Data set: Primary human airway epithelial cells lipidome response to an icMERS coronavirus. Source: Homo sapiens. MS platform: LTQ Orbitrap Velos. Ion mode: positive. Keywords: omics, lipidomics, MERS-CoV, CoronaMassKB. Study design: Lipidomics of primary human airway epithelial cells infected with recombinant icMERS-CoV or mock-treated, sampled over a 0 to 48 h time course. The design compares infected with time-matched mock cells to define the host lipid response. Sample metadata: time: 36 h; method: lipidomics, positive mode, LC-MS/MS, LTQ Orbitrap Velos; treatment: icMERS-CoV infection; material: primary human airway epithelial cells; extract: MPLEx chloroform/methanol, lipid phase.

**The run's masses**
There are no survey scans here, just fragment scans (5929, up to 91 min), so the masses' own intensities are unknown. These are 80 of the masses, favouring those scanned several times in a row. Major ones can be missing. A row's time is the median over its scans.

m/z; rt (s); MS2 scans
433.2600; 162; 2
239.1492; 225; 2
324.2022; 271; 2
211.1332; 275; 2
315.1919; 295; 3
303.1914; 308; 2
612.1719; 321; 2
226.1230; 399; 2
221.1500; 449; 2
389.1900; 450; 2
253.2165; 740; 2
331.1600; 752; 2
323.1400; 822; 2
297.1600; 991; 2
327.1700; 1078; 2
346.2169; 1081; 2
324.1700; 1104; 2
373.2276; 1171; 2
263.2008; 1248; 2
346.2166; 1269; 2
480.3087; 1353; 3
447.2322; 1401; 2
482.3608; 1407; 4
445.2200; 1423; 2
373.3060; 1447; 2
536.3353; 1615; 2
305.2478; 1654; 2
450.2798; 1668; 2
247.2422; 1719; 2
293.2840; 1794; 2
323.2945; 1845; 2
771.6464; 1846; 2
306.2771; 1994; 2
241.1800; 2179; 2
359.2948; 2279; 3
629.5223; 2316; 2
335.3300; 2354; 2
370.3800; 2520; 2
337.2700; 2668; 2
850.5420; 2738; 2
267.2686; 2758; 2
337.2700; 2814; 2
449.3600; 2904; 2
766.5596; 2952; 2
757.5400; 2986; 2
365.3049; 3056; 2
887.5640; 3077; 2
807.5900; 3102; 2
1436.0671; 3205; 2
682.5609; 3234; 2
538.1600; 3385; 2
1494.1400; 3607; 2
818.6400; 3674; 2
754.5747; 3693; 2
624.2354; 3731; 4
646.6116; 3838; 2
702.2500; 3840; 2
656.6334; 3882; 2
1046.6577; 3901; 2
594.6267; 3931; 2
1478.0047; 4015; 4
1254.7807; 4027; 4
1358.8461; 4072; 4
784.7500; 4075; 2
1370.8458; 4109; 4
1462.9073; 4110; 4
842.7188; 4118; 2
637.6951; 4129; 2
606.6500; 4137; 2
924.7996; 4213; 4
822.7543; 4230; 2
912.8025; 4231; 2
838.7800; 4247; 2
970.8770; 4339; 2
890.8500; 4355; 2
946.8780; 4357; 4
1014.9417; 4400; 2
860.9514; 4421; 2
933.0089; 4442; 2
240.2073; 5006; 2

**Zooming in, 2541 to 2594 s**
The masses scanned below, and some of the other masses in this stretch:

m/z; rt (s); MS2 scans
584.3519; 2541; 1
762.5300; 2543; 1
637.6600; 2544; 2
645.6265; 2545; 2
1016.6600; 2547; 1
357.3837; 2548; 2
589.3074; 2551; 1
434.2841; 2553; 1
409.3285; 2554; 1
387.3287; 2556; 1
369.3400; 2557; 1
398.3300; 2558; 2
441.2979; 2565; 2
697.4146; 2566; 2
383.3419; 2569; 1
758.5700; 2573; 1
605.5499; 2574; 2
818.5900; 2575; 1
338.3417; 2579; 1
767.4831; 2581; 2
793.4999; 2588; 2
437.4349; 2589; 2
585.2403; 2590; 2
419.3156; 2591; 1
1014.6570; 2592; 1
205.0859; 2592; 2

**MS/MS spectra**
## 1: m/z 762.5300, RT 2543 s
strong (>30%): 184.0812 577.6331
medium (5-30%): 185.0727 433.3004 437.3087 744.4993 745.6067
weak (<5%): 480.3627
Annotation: Tentative composition C40H77NO10P+. This ion alone may not settle the call. Some main peaks are unassigned, so the spectrum may be mixed.

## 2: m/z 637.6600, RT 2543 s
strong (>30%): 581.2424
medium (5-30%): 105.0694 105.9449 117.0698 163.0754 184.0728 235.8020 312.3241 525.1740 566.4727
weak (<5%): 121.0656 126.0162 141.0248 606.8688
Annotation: Small ions: 117.0698 C9H9+, 105.0694 C8H9+. No formula scored well. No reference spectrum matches.

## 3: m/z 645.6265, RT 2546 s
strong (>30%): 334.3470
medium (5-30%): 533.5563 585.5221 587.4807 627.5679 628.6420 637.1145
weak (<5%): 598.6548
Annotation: Tentative formulas, best first: C42H81N2O2+, score 0.09. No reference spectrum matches.

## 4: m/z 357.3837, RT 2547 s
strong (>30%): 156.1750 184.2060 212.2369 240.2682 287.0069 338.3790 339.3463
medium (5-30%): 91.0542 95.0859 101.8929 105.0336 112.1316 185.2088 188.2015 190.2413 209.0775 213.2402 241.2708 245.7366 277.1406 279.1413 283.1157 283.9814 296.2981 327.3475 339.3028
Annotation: Small ions: 156.1750 C10H22N+, 95.0859 C7H11+, 91.0542 C7H7+. No formula scored well. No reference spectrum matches.

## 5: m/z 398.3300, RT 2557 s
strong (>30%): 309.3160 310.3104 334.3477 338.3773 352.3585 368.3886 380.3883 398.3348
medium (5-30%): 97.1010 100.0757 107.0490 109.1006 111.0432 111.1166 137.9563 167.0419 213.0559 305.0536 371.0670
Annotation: Small ions: 111.1166 C8H15+, 109.1006 C8H13+, 97.1010 C7H13+. No formula scored well. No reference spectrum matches.

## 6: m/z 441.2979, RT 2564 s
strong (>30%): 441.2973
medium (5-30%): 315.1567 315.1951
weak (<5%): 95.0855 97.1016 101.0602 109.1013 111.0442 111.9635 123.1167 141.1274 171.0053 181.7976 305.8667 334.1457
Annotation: C26H42NaO4+; most likely C26H42O4 as [M+Na]+. No structure assigned. Class: Benzene and substituted derivatives.
Annotated peaks:
95.0855: C7H11+
97.1016: C7H13+
101.0602: C5H9O2+
109.1013: C8H13+
111.0442: C6H7O2+
123.1167: C9H15+
141.1274: C9H17O+
315.1567: C17H24NaO4+
441.2973: C26H42NaO4+ (precursor)
Possible structures for C26H42O4 [M+Na]+ (probability):
0.22 Diisononyl phthalate, CC(C)CCCCCCOC(=O)c1ccccc1C(=O)OCCCCCCC(C)C
0.05 Bis(3,5,5-trimethylhexyl) phthalate, CC(CCOC(=O)c1ccccc1C(=O)OCCC(C)CC(C)(C)C)CC(C)(C)C
0.05 bis(2-ethylheptyl) benzene-1,2-dicarboxylate, CCCCCC(CC)COC(=O)c1ccccc1C(=O)OCC(CC)CCCCC
0.68 not listed

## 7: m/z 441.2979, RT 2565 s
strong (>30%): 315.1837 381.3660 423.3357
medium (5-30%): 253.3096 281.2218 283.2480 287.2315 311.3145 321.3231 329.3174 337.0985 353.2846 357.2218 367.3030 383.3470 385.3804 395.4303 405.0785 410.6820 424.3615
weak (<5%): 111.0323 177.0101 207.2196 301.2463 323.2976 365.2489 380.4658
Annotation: Tentative composition C26H42NaO4+. This scan alone may not settle the call.

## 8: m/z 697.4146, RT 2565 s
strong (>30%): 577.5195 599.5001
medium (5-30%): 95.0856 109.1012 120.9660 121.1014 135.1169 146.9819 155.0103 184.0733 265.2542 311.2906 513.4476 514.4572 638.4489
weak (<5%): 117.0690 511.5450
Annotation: Small ions: 135.1169 C10H15+, 121.1014 C9H13+, 109.1012 C8H13+, 95.0856 C7H11+. No formula scored well. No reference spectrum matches.

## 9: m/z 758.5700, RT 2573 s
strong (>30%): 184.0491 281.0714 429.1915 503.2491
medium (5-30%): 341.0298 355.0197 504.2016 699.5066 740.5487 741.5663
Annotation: Tentative composition C42H81NO8P+.
Annotated peaks:
741.5663: C42H80NO7P+•

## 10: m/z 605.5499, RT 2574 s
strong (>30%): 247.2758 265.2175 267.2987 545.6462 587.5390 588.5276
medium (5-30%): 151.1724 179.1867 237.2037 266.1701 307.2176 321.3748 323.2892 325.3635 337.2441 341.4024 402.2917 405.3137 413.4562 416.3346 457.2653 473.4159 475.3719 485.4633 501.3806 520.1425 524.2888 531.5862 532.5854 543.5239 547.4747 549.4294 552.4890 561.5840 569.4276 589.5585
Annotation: Tentative composition C39H73O4+.

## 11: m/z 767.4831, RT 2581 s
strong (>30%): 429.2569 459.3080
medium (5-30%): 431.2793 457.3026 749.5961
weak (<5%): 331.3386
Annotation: The ion is C40H73NaO10P+. This scan alone may not settle the call.

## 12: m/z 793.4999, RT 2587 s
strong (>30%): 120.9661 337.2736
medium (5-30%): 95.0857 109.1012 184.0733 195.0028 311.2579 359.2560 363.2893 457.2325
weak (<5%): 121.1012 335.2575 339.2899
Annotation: Tentative composition C42H75NaO10P+.
Annotated peaks:
95.0857: C7H11+
109.1012: C8H13+
121.1012: C9H13+
195.0028: C3H9NaO6P+
311.2579: C19H35O3+
339.2899: C21H39O3+
359.2560: C21H36NaO3+
457.2325: C21H39NaO7P+

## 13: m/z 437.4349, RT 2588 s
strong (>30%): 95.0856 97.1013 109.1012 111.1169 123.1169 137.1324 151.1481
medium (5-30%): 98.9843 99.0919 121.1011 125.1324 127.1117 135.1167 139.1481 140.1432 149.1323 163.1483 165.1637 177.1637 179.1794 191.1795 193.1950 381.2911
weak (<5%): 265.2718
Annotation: C29H57O2+; most likely C29H56O2 as [M+H]+. No structure assigned.
Annotated peaks:
95.0856: C7H11+
97.1013: C7H13+
109.1012: C8H13+
111.1169: C8H15+
121.1011: C9H13+
123.1169: C9H15+
125.1324: C9H17+
127.1117: C8H15O+
135.1167: C10H15+
137.1324: C10H17+
139.1481: C10H19+
149.1323: C11H17+
151.1481: C11H19+
163.1483: C12H19+
165.1637: C12H21+
177.1637: C13H21+
179.1794: C13H23+
191.1795: C14H23+
193.1950: C14H25+

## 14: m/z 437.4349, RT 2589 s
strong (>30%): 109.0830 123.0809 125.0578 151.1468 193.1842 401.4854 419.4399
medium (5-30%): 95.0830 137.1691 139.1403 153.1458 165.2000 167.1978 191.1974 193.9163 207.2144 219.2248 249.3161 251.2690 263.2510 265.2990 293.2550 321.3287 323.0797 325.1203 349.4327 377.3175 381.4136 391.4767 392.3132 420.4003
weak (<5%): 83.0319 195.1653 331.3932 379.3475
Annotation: The ion is C29H57O2+. This scan alone may not settle the call. Some main peaks are unassigned, so the spectrum may be mixed.

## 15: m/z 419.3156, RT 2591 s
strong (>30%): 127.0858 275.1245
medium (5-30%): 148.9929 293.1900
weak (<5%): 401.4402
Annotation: Tentative composition C26H43O4+. This scan alone may not settle the call. Some main peaks are unassigned, so the spectrum may be mixed.

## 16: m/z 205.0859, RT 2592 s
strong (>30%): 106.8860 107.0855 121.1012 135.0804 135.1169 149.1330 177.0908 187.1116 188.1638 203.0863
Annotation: Tentative composition C12H13O3+.

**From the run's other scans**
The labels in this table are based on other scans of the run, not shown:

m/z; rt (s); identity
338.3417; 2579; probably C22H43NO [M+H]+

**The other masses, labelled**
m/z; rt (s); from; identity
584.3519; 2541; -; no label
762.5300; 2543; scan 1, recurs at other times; tentatively C40H77NO10P+ (the spectrum may be mixed) (perhaps background, or a peak's tail)
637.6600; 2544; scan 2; no label
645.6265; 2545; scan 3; no label
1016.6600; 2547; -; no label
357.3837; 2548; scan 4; no label
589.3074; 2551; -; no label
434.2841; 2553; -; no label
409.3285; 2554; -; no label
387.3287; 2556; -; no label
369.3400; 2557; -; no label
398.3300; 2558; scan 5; no label
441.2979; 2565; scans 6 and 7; probably C26H42O4 [M+Na]+
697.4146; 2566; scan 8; no label
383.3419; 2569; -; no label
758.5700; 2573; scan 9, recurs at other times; tentatively C42H81NO8P+ (perhaps background, or a peak's tail)
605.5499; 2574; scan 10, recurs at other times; tentatively C39H73O4+ (perhaps background, or a peak's tail)
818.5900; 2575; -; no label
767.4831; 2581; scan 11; probably C40H73NaO10P+
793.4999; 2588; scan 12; tentatively C42H75NaO10P+
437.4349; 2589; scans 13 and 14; probably C29H56O2 [M+H]+
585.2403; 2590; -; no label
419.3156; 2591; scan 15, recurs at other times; tentatively C26H43O4+ (the spectrum may be mixed) (perhaps background, or a peak's tail)
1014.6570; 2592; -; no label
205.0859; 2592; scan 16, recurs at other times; tentatively C12H13O3+ (perhaps background, or a peak's tail)